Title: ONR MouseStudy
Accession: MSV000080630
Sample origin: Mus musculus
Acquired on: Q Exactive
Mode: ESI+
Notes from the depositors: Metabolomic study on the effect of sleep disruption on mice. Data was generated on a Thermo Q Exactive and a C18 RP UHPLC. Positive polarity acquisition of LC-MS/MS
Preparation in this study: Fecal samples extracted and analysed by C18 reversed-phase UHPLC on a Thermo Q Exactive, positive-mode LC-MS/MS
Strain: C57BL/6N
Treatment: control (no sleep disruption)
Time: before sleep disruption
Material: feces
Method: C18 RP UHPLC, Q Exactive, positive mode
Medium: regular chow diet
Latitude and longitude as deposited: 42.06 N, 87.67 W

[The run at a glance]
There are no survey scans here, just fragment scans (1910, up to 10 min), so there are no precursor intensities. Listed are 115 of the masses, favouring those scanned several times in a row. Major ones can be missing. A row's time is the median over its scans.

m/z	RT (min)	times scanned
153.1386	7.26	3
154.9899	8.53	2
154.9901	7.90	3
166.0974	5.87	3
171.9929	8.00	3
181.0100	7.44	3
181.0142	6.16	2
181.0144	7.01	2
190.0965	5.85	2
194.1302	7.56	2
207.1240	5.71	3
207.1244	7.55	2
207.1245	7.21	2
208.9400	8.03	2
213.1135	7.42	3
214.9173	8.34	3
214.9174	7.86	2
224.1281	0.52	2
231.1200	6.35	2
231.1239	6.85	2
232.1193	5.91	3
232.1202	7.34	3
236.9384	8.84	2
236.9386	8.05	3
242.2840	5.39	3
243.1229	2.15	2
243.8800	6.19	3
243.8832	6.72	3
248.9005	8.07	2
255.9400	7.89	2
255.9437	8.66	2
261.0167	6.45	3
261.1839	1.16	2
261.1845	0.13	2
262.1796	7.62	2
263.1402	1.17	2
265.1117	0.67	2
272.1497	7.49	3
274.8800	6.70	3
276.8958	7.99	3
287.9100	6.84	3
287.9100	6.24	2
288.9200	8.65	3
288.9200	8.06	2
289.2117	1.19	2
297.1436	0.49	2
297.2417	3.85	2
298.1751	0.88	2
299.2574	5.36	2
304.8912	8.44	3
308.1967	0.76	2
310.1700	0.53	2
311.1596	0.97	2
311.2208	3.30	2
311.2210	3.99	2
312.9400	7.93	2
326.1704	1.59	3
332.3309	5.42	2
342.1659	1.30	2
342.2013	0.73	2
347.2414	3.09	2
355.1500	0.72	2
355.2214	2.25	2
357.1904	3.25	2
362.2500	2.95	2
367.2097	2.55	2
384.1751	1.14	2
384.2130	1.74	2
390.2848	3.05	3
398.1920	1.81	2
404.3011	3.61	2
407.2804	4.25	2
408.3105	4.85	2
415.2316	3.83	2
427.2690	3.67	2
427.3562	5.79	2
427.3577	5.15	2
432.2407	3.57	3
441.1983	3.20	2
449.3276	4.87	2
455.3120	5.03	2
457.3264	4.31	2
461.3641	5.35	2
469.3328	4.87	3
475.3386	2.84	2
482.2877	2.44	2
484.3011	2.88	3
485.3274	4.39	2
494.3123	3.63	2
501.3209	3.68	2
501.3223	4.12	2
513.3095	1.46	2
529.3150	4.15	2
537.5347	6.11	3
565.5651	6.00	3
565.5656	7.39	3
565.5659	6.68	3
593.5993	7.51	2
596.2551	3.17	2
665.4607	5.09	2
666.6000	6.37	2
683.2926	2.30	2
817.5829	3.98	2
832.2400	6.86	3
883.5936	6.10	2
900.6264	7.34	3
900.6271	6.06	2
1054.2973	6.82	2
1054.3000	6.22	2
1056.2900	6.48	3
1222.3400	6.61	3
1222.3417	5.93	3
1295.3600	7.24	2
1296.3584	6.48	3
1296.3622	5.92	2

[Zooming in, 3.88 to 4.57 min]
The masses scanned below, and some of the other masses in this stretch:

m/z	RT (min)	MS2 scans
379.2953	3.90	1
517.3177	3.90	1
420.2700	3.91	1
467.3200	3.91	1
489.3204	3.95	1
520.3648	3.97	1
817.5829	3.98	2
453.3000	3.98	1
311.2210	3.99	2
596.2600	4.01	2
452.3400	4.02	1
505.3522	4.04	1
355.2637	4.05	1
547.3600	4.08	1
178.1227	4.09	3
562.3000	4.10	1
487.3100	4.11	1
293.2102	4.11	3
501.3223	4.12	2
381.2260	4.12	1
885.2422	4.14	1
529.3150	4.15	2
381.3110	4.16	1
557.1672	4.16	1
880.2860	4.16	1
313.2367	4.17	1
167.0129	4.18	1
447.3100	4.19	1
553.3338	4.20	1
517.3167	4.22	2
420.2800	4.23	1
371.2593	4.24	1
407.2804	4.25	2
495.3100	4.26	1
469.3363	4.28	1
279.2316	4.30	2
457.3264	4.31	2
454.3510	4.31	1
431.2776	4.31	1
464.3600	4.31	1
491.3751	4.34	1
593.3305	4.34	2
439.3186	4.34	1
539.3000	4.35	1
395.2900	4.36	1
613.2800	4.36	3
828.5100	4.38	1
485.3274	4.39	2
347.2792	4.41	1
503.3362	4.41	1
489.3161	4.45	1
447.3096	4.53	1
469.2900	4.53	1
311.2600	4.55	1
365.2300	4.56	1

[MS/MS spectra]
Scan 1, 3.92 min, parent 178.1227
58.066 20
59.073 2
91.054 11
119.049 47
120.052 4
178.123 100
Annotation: The ion is C11H16NO+. (p = 1.00).
Possible structures for C11H16NO [M]+ (probability):
  (3-formylphenyl)methyl-trimethylazanium, C[N+](C)(C)Cc1cccc(C=O)c1 (0.34)
  (2-formylphenyl)methyl-trimethylazanium, C[N+](C)(C)Cc1ccccc1C=O (0.27)
  trimethyl(phenacyl)azanium, C[N+](C)(C)CC(=O)c1ccccc1 (0.16)
  (4-formylphenyl)methyl-trimethylazanium, C[N+](C)(C)Cc1ccc(C=O)cc1 (0.04)
  something else (0.19)
Peak formulas, by exact mass:
  58.066 = C3H8N+
  91.054 = C7H7+
  119.049 = C8H7O+
  178.123 = precursor

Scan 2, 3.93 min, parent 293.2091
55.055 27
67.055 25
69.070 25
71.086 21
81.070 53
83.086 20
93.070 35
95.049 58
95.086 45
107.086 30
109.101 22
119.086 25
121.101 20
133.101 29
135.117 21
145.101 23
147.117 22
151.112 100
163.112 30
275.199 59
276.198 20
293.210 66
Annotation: The ion is C18H29O3+. (p = 1.00).
Peak formulas, by exact mass:
  55.055 = C4H7+
  67.055 = C5H7+
  69.070 = C5H9+
  71.086 = C5H11+
  81.070 = C6H9+
  83.086 = C6H11+
  93.070 = C7H9+
  95.049 = C6H7O+
  95.086 = C7H11+
  107.086 = C8H11+
  109.101 = C8H13+
  119.086 = C9H11+
  133.101 = C10H13+
  135.117 = C10H15+
  145.101 = C11H13+
  147.117 = C11H15+
  151.112 = C10H15O+
  163.112 = C11H15O+
  275.199 = C18H27O2+
  293.210 = precursor

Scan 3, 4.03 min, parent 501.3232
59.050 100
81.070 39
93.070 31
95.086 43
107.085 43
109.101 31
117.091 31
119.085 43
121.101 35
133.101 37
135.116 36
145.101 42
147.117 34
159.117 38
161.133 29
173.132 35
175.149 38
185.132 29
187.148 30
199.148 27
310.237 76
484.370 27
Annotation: Ion C30H45O6+, likely [M+H]+ of C30H44O6; structure open. A better scan would help confirm this. (p = 0.76).
Peak formulas, by exact mass:
  59.050 = C3H7O+
  81.070 = C6H9+
  93.070 = C7H9+
  95.086 = C7H11+
  107.085 = C8H11+
  109.101 = C8H13+
  117.091 = C6H13O2+
  119.085 = C9H11+
  133.101 = C10H13+
  135.116 = C10H15+
  145.101 = C11H13+
  147.117 = C11H15+
  159.117 = C12H15+
  161.133 = C12H17+
  173.132 = C13H17+
  175.149 = C13H19+
  185.132 = C14H17+
  187.148 = C14H19+
  199.148 = C15H19+

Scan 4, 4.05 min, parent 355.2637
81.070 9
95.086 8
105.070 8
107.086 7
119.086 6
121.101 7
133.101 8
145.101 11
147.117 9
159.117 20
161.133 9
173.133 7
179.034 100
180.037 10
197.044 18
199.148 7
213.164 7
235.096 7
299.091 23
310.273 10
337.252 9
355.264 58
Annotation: The ion is C24H35O2+. Possibly formed in the source. Much of the strong signal is not assigned to this ion.

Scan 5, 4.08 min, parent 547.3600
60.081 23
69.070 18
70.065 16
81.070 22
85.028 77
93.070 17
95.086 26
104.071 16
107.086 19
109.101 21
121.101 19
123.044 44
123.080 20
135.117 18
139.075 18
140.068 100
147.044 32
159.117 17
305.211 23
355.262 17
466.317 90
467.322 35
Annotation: Fragments with one fitting formula: 159.117 C12H15+, 135.117 C10H15+, 109.101 C8H13+, 107.086 C8H11+, 104.071 C4H10NO2+, 95.086 C7H11+, 93.070 C7H9+, 85.028 C4H5O2+, 81.070 C6H9+, 70.065 C4H8N+, 69.070 C5H9+, 60.081 C3H10N+.

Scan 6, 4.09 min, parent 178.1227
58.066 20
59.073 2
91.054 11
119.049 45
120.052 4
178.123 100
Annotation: The ion is C11H16NO+. (p = 1.00). Likely class: Benzene and substituted derivatives.
Possible structures for C11H16NO [M]+ (probability):
  (3-formylphenyl)methyl-trimethylazanium, C[N+](C)(C)Cc1cccc(C=O)c1 (0.34)
  (2-formylphenyl)methyl-trimethylazanium, C[N+](C)(C)Cc1ccccc1C=O (0.27)
  trimethyl(phenacyl)azanium, C[N+](C)(C)CC(=O)c1ccccc1 (0.16)
  (4-formylphenyl)methyl-trimethylazanium, C[N+](C)(C)Cc1ccc(C=O)cc1 (0.04)
  something else (0.19)
Peak formulas, by exact mass:
  58.066 = C3H8N+
  91.054 = C7H7+
  119.049 = C8H7O+
  178.123 = precursor

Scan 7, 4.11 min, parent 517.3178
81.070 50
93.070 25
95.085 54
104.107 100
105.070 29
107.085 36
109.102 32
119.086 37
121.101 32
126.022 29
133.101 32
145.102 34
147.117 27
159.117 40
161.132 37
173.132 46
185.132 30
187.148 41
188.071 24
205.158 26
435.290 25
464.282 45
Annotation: Ion C30H45O7+, likely [M+H]+ of C30H44O7; structure open. A better scan would help confirm this. (p = 0.73).
Peak formulas, by exact mass:
  81.070 = C6H9+
  93.070 = C7H9+
  95.085 = C7H11+
  105.070 = C8H9+
  107.085 = C8H11+
  109.102 = C8H13+
  119.086 = C9H11+
  133.101 = C10H13+
  145.102 = C11H13+
  147.117 = C11H15+
  159.117 = C12H15+
  161.132 = C12H17+
  173.132 = C13H17+
  185.132 = C14H17+
  187.148 = C14H19+
  205.158 = C14H21O+
  435.290 = C29H39O3+

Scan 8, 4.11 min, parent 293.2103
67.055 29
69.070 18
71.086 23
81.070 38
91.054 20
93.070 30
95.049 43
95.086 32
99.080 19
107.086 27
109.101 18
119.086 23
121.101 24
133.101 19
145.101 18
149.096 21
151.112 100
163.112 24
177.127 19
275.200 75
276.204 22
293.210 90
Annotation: The ion is C18H29O3+. (p = 1.00).
Peak formulas, by exact mass:
  67.055 = C5H7+
  69.070 = C5H9+
  71.086 = C5H11+
  81.070 = C6H9+
  91.054 = C7H7+
  93.070 = C7H9+
  95.049 = C6H7O+
  95.086 = C7H11+
  99.080 = C6H11O+
  107.086 = C8H11+
  109.101 = C8H13+
  119.086 = C9H11+
  133.101 = C10H13+
  145.101 = C11H13+
  149.096 = C10H13O+
  151.112 = C10H15O+
  163.112 = C11H15O+
  177.127 = C12H17O+
  275.200 = C18H27O2+
  293.210 = precursor

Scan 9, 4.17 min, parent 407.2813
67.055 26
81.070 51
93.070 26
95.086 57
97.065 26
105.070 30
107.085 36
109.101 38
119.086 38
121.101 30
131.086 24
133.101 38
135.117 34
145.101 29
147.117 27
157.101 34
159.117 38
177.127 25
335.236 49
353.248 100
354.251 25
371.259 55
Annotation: Ion C24H39O5+, likely [M+H]+ of C24H38O5; structure open. (p = 0.82).
Possible structures for C24H38O5 [M+H]+ (probability):
  CC(CCC(=O)O)C1CCC2C3C(=O)C(O)C4CC(O)CCC4(C)C3CCC12C (0.05)
  3alpha,12beta-Dihydroxy-11-oxo-5beta-cholan-24-oic Acid, CC(CCC(=O)O)C1CCC2C3CCC4CC(O)CCC4(C)C3C(=O)C(O)C12C (0.04)
  CC(CCC(=O)O)C1CCC2C3C(=O)CC4CC(O)CCC4(C)C3C(O)CC12C (0.03)
  CC12CCC(O)CC1C(=O)CC1C2CCC2(C)C(C(CO)CCC(=O)O)CCC12 (in silico) (0.03)
  something else (0.85)
Peak formulas, by exact mass:
  67.055 = C5H7+
  81.070 = C6H9+
  93.070 = C7H9+
  95.086 = C7H11+
  97.065 = C6H9O+
  105.070 = C8H9+
  107.085 = C8H11+
  109.101 = C8H13+
  119.086 = C9H11+
  131.086 = C10H11+
  133.101 = C10H13+
  135.117 = C10H15+
  145.101 = C11H13+
  147.117 = C11H15+
  157.101 = C12H13+
  159.117 = C12H15+
  177.127 = C12H17O+
  335.236 = C24H31O+
  353.248 = C24H33O2+
  371.259 = C24H35O3+

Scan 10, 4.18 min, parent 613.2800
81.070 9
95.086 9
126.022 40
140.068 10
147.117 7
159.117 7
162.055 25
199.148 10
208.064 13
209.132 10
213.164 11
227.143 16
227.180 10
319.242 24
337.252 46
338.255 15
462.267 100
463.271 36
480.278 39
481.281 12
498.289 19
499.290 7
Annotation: Tentatively 3-Sulfocholyltaurine, CC(CCC(=O)NCCS(=O)(=O)O)C1CCC2C3C(O)CC4CC(OS(=O)(=O)O)CCC4(C)C3CC(O)C12C or a related isomer (C26H45NO10S2, [M+NH4]+). (p = 0.52). Likely class: Steroids and steroid derivatives.
Possible structures for C26H45NO10S2 [M+NH4]+ (probability):
  3-Sulfocholyltaurine, CC(CCC(=O)NCCS(=O)(=O)O)C1CCC2C3C(O)CC4CC(OS(=O)(=O)O)CCC4(C)C3CC(O)C12C (0.28)
  CC(CCC(=O)NCCS(=O)(=O)O)C1CCC2C3C(OS(=O)(=O)O)CC4CC(O)CCC4(C)C3CC(O)C12C (0.14)
  CC(CCC(=O)NCCS(=O)(=O)O)C1CCC2C3C(O)CC4CC(O)CCC4(C)C3CC(OS(=O)(=O)O)C12C (in silico) (0.03)
  something else (0.55)
Peak formulas, by exact mass:
  81.070 = C6H9+
  95.086 = C7H11+
  126.022 = C2H8NO3S+
  147.117 = C11H15+
  159.117 = C12H15+
  162.055 = C9H8NO2+
  199.148 = C15H19+
  208.064 = C7H14NO4S+
  213.164 = C16H21+
  227.143 = C16H19O+
  227.180 = C17H23+
  498.289 = C23H48NO6S2+

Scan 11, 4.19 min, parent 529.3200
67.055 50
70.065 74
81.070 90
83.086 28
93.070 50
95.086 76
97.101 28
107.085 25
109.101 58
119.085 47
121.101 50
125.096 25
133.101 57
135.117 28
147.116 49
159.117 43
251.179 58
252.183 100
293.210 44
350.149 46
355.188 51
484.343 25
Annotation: Fragments with one fitting formula: 159.117 C12H15+, 135.117 C10H15+, 133.101 C10H13+, 119.085 C9H11+, 109.101 C8H13+, 107.085 C8H11+, 97.101 C7H13+, 95.086 C7H11+, 93.070 C7H9+, 83.086 C6H11+, 81.070 C6H9+, 70.065 C4H8N+, 67.055 C5H7+.

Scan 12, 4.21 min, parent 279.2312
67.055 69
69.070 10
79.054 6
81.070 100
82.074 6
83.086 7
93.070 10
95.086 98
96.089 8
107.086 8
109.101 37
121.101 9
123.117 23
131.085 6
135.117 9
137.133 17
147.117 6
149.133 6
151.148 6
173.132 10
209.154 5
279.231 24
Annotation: The ion is C18H31O2+. (p = 1.00).
Peak formulas, by exact mass:
  67.055 = C5H7+
  69.070 = C5H9+
  79.054 = C6H7+
  81.070 = C6H9+
  83.086 = C6H11+
  93.070 = C7H9+
  95.086 = C7H11+
  107.086 = C8H11+
  109.101 = C8H13+
  123.117 = C9H15+
  131.085 = C10H11+
  135.117 = C10H15+
  137.133 = C10H17+
  147.117 = C11H15+
  149.133 = C11H17+
  151.148 = C11H19+
  209.154 = C13H21O2+
  279.231 = precursor

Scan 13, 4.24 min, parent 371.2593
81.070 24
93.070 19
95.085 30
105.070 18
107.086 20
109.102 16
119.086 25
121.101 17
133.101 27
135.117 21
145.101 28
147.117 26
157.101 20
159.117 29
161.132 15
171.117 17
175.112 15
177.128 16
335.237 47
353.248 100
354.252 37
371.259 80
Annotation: Appears at about the same time as scan 9, and the two masses fit one molecule, C24H38O5, as [M+H]+ there and [M+H-2H2O]+ here. Without that clue: Precursor loses H2O to 353.248, 2 H2O to 335.237. Fragments with one fitting formula: 171.117 C13H15+, 161.132 C12H17+, 159.117 C12H15+, 157.101 C12H13+, 147.117 C11H15+, 145.101 C11H13+, 135.117 C10H15+, 133.101 C10H13+, 119.086 C9H11+, 109.102 C8H13+, 107.086 C8H11+, 105.070 C8H9+, 95.085 C7H11+, 93.070 C7H9+, 81.070 C6H9+.

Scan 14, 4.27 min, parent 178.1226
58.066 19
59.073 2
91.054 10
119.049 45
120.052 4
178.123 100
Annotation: The ion is C11H16NO+. (p = 1.00). Likely class: Benzene and substituted derivatives.
Possible structures for C11H16NO [M]+ (probability):
  (3-formylphenyl)methyl-trimethylazanium, C[N+](C)(C)Cc1cccc(C=O)c1 (0.34)
  (2-formylphenyl)methyl-trimethylazanium, C[N+](C)(C)Cc1ccccc1C=O (0.27)
  trimethyl(phenacyl)azanium, C[N+](C)(C)CC(=O)c1ccccc1 (0.16)
  (4-formylphenyl)methyl-trimethylazanium, C[N+](C)(C)Cc1ccc(C=O)cc1 (0.04)
  something else (0.19)
Peak formulas, by exact mass:
  58.066 = C3H8N+
  91.054 = C7H7+
  119.049 = C8H7O+
  178.123 = precursor

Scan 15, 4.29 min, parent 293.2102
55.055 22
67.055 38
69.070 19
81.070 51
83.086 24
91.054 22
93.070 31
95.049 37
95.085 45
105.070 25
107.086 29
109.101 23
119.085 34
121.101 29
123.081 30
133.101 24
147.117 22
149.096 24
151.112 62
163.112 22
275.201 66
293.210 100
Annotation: The ion is C18H29O3+. (p = 1.00). Likely class: Fatty Acyls.
Peak formulas, by exact mass:
  55.055 = C4H7+
  67.055 = C5H7+
  69.070 = C5H9+
  81.070 = C6H9+
  83.086 = C6H11+
  91.054 = C7H7+
  93.070 = C7H9+
  95.049 = C6H7O+
  95.085 = C7H11+
  105.070 = C8H9+
  107.086 = C8H11+
  109.101 = C8H13+
  119.085 = C9H11+
  123.081 = C8H11O+
  133.101 = C10H13+
  147.117 = C11H15+
  149.096 = C10H13O+
  151.112 = C10H15O+
  163.112 = C11H15O+
  275.201 = C18H27O2+
  293.210 = precursor

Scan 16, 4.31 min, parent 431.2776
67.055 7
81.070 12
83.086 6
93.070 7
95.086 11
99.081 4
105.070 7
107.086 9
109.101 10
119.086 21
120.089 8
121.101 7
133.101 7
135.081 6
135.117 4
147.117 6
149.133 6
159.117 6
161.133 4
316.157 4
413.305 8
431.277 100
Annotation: Level 3: related to the [M+Na]+ ion of 5-(4-acetyloxy-3-hydroxy-2,5,5,8a-tetramethyl-3,4,4a,6,7,8-hexahydronaphthalen-1-yl)-3-methylpentanoic acid, CC(=O)OC1C(O)C(C)=C(CCC(C)CC(=O)O)C2(C)CCCC(C)(C)C12, with +C2H4 (+28.0313 Da). Ion C24H40NaO5+, neutral C24H40O5. The scaffold is a hypothesis.
Peak formulas, by exact mass:
  67.055 = C5H7+
  81.070 = C6H9+
  83.086 = C6H11+
  93.070 = C7H9+
  95.086 = C7H11+
  99.081 = C6H11O+
  105.070 = C8H9+
  107.086 = C8H11+
  109.101 = C8H13+
  119.086 = C9H11+
  133.101 = C10H13+
  135.081 = C9H11O+
  135.117 = C10H15+
  147.117 = C11H15+
  149.133 = C11H17+
  159.117 = C12H15+
  161.133 = C12H17+
  431.277 = precursor

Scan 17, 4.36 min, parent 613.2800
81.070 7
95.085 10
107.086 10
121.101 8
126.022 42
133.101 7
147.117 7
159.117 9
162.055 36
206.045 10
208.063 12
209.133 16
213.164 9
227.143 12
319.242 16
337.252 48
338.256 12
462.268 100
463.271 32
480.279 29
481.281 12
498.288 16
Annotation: Tentatively 3-Sulfocholyltaurine, CC(CCC(=O)NCCS(=O)(=O)O)C1CCC2C3C(O)CC4CC(OS(=O)(=O)O)CCC4(C)C3CC(O)C12C or a related isomer (C26H45NO10S2, [M+NH4]+). (p = 0.52).
Possible structures for C26H45NO10S2 [M+NH4]+ (probability):
  3-Sulfocholyltaurine, CC(CCC(=O)NCCS(=O)(=O)O)C1CCC2C3C(O)CC4CC(OS(=O)(=O)O)CCC4(C)C3CC(O)C12C (0.28)
  CC(CCC(=O)NCCS(=O)(=O)O)C1CCC2C3C(OS(=O)(=O)O)CC4CC(O)CCC4(C)C3CC(O)C12C (0.14)
  CC(CCC(=O)NCCS(=O)(=O)O)C1CCC2C3C(O)CC4CC(O)CCC4(C)C3CC(OS(=O)(=O)O)C12C (in silico) (0.03)
  something else (0.55)
Peak formulas, by exact mass:
  81.070 = C6H9+
  95.085 = C7H11+
  107.086 = C8H11+
  126.022 = C2H8NO3S+
  133.101 = C10H13+
  147.117 = C11H15+
  159.117 = C12H15+
  162.055 = C9H8NO2+
  206.045 = C10H8NO4+
  208.063 = C7H14NO4S+
  213.164 = C16H21+
  227.143 = C16H19O+
  498.288 = C23H48NO6S2+

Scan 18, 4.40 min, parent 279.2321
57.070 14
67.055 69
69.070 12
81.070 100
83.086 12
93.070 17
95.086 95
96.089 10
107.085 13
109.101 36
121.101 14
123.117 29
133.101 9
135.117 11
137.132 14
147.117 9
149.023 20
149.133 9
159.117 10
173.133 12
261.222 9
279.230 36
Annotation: The ion is C18H31O2+. (p = 1.00). Likely class: Fatty Acyls.
Peak formulas, by exact mass:
  57.070 = C4H9+
  67.055 = C5H7+
  69.070 = C5H9+
  81.070 = C6H9+
  83.086 = C6H11+
  93.070 = C7H9+
  95.086 = C7H11+
  107.085 = C8H11+
  109.101 = C8H13+
  123.117 = C9H15+
  133.101 = C10H13+
  135.117 = C10H15+
  137.132 = C10H17+
  147.117 = C11H15+
  149.133 = C11H17+
  261.222 = C18H29O+
  279.230 = precursor

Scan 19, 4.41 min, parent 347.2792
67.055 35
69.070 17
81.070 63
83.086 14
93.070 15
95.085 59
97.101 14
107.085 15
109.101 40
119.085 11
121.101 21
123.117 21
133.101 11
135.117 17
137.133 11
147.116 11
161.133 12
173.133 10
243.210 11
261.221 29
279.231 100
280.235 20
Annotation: Ion C19H39O5+, likely [M+H]+ of C19H38O5; structure open. (p = 0.98).
Possible structures for C19H38O5 [M+H]+ (probability):
  methyl 9,10,18-trihydroxyoctadecanoate, COC(=O)CCCCCCCC(O)C(O)CCCCCCCCO (0.04)
  9,18-dihydroxy-10-methoxyoctadecanoic acid, COC(CCCCCCCCO)C(O)CCCCCCCC(=O)O (0.04)
  10,18-dihydroxy-9-methoxyoctadecanoic acid, COC(CCCCCCCC(=O)O)C(O)CCCCCCCCO (0.04)
  something else (0.88)
Peak formulas, by exact mass:
  67.055 = C5H7+
  69.070 = C5H9+
  81.070 = C6H9+
  83.086 = C6H11+
  93.070 = C7H9+
  95.085 = C7H11+
  97.101 = C7H13+
  107.085 = C8H11+
  109.101 = C8H13+
  119.085 = C9H11+
  123.117 = C9H15+
  133.101 = C10H13+
  135.117 = C10H15+
  137.133 = C10H17+
  147.116 = C11H15+
  161.133 = C12H17+
  173.133 = C13H17+
  243.210 = C18H27+
  261.221 = C18H29O+
  279.231 = C18H31O2+

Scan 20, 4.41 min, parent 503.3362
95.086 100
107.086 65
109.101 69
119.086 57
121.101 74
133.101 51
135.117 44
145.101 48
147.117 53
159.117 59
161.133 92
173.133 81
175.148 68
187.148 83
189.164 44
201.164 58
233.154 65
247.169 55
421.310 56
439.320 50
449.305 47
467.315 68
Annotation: [M+H]+ of C30H46O6. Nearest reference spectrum ilexgeninA, CC1CCC2(C(=O)O)CCC3(C)C(=CCC4C5(C)CCC(O)C(C)(C(=O)O)C5CCC43C)C2C1(C)O; the fit is partial, so an isomer is as likely.
Peak formulas, by exact mass:
  95.086 = C7H11+
  107.086 = C8H11+
  109.101 = C8H13+
  119.086 = C9H11+
  133.101 = C10H13+
  135.117 = C10H15+
  145.101 = C11H13+
  147.117 = C11H15+
  159.117 = C12H15+
  161.133 = C12H17+
  173.133 = C13H17+
  175.148 = C13H19+
  187.148 = C14H19+
  189.164 = C14H21+
  201.164 = C15H21+
  247.169 = C16H23O2+
  421.310 = C29H41O2+
  439.320 = C29H43O3+
  467.315 = C30H43O4+

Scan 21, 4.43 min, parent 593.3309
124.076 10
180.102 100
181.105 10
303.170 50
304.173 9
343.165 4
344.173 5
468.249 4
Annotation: [M+H]+ of C33H44N4O6; best candidate, uncertain: Urobilinogen, CCC1=C(C)C(Cc2[nH]c(Cc3[nH]c(CC4NC(=O)C(C)=C4CC)c(C)c3CCC(=O)O)c(CCC(=O)O)c2C)NC1=O. (p = 0.65).
Possible structures for C33H44N4O6 [M+H]+ (probability):
  Urobilinogen, CCC1=C(C)C(Cc2[nH]c(Cc3[nH]c(CC4NC(=O)C(C)=C4CC)c(C)c3CCC(=O)O)c(CCC(=O)O)c2C)NC1=O (0.65)
  CCC1=C(C)C(Cc2[nH]c(Cc3[nH]c(CC4NC(=O)C(CC)=C4C)c(C)c3CCC(=O)O)c(CCC(=O)O)c2C)NC1=O (0.06)
  something else (0.29)
Peak formulas, by exact mass:
  124.076 = C7H10NO+
  180.102 = C10H14NO2+
  303.170 = C17H23N2O3+
  343.165 = C19H23N2O4+
  468.249 = C26H34N3O5+

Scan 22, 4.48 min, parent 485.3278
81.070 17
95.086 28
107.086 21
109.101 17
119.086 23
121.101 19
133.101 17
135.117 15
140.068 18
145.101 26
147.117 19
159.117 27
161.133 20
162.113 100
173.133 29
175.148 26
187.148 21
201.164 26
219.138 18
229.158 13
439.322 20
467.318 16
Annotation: Comes out with scan 20, and together they fit one molecule, C30H46O6, as [M+H]+ there and [M+H-H2O]+ here. That would make the ion C30H45O5+.
Peak formulas, by exact mass:
  81.070 = C6H9+
  95.086 = C7H11+
  107.086 = C8H11+
  109.101 = C8H13+
  119.086 = C9H11+
  133.101 = C10H13+
  135.117 = C10H15+
  145.101 = C11H13+
  147.117 = C11H15+
  159.117 = C12H15+
  161.133 = C12H17+
  173.133 = C13H17+
  175.148 = C13H19+
  187.148 = C14H19+
  201.164 = C15H21+
  219.138 = C14H19O2+
  229.158 = C16H21O+
  439.322 = C29H43O3+
  467.318 = C30H43O4+

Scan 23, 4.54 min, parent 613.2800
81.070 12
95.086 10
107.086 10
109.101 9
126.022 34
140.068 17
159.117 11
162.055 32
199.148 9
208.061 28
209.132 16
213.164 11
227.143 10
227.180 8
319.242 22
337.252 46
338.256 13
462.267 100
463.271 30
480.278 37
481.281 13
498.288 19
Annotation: Tentatively 3-Sulfocholyltaurine, CC(CCC(=O)NCCS(=O)(=O)O)C1CCC2C3C(O)CC4CC(OS(=O)(=O)O)CCC4(C)C3CC(O)C12C or a related isomer (C26H45NO10S2, [M+NH4]+). (p = 0.52). Likely class: Steroids and steroid derivatives.
Possible structures for C26H45NO10S2 [M+NH4]+ (probability):
  3-Sulfocholyltaurine, CC(CCC(=O)NCCS(=O)(=O)O)C1CCC2C3C(O)CC4CC(OS(=O)(=O)O)CCC4(C)C3CC(O)C12C (0.28)
  CC(CCC(=O)NCCS(=O)(=O)O)C1CCC2C3C(OS(=O)(=O)O)CC4CC(O)CCC4(C)C3CC(O)C12C (0.14)
  CC(CCC(=O)NCCS(=O)(=O)O)C1CCC2C3C(O)CC4CC(O)CCC4(C)C3CC(OS(=O)(=O)O)C12C (in silico) (0.03)
  something else (0.55)
Peak formulas, by exact mass:
  81.070 = C6H9+
  95.086 = C7H11+
  107.086 = C8H11+
  109.101 = C8H13+
  126.022 = C2H8NO3S+
  159.117 = C12H15+
  162.055 = C9H8NO2+
  199.148 = C15H19+
  208.061 = C10H10NO4+
  213.164 = C16H21+
  227.143 = C16H19O+
  227.180 = C17H23+
  498.288 = C23H48NO6S2+

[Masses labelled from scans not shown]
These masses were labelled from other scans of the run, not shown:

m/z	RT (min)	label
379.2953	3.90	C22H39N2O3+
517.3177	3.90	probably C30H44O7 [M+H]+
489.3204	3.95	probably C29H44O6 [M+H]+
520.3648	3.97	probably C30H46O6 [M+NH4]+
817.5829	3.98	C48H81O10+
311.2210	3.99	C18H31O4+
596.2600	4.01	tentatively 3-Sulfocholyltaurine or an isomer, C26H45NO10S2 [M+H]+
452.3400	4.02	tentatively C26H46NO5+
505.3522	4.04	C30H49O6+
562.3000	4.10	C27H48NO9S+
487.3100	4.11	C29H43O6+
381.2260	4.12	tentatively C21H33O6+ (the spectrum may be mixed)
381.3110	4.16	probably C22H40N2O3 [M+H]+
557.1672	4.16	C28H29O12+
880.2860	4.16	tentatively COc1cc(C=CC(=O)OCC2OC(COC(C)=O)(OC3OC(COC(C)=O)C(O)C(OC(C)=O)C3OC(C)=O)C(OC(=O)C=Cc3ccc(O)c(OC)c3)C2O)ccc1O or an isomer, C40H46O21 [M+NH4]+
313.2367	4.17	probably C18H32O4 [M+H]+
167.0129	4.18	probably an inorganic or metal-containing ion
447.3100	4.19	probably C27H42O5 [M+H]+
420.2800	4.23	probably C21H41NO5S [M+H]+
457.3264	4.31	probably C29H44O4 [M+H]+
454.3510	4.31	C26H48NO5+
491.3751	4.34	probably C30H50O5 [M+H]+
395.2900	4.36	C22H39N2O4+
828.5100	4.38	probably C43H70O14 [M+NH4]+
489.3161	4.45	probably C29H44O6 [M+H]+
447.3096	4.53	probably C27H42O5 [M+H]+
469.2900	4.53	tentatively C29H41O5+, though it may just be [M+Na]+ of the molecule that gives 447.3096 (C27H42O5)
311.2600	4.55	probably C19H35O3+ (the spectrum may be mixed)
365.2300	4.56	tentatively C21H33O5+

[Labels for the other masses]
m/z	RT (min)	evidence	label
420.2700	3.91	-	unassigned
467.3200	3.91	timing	probably [M+H-2H2O]+ of the molecule that gives 520.3648 (C30H46O6)
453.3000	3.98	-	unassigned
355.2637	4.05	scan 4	probably C24H35O2+ (the spectrum may be mixed)
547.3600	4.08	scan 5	unassigned
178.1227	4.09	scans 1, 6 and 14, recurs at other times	C11H16NO+ (perhaps background, or a peak's tail)
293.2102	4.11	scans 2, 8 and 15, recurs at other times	C18H29O3+ (perhaps background, or a peak's tail)
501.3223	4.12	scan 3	probably C30H44O6 [M+H]+
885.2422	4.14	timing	probably [M+Na]+ of the molecule that gives 880.2860 (C40H46O21)
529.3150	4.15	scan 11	unassigned
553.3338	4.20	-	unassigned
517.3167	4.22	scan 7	probably C30H44O7 [M+H]+
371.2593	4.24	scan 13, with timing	probably [M+H-2H2O]+ of the molecule that gives 407.2804 (C24H38O5)
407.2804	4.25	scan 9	probably C24H38O5 [M+H]+
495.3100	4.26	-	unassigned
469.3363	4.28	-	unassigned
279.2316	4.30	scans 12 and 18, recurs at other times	C18H31O2+ (perhaps background, or a peak's tail)
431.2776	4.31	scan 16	probably C24H40O5 [M+Na]+
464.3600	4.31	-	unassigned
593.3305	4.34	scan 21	tentatively Urobilinogen, C33H44N4O6 [M+H]+
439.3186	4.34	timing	probably [M+H-H2O]+ of the molecule that gives 457.3264 (C29H44O4)
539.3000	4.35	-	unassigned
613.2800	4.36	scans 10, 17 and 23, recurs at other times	tentatively 3-Sulfocholyltaurine or an isomer, C26H45NO10S2 [M+NH4]+ (perhaps background, or a peak's tail)
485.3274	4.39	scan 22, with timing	probably [M+H-H2O]+ of the molecule that gives 503.3362 (tentatively ilexgeninA or an isomer)
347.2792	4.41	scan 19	probably C19H38O5 [M+H]+
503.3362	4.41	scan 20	tentatively ilexgeninA or an isomer, C30H46O6 [M+H]+

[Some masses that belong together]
- At 3.97 min, 2 masses probably come from one molecule, C30H46O6: 520.3648 [M+NH4]+ and 467.3200 [M+H-2H2O]+.
- At 4.16 min, 2 masses probably come from one molecule, tentatively COc1cc(C=CC(=O)OCC2OC(COC(C)=O)(OC3OC(COC(C)=O)C(O)C(OC(C)=O)C3OC(C)=O)C(OC(=O)C=Cc3ccc(O)c(OC)c3)C2O)ccc1O or an isomer (C40H46O21): 880.2860 [M+NH4]+ and 885.2422 [M+Na]+.
- At 4.25 min, 2 masses probably come from one molecule, C24H38O5: 407.2804 [M+H]+ and 371.2593 [M+H-2H2O]+.
- At 4.31 min, 2 masses probably come from one molecule, C29H44O4: 457.3264 [M+H]+ and 439.3186 [M+H-H2O]+.
- At 4.41 min, 2 masses probably come from one molecule, tentatively ilexgeninA or an isomer (C30H46O6): 503.3362 [M+H]+ and 485.3274 [M+H-H2O]+.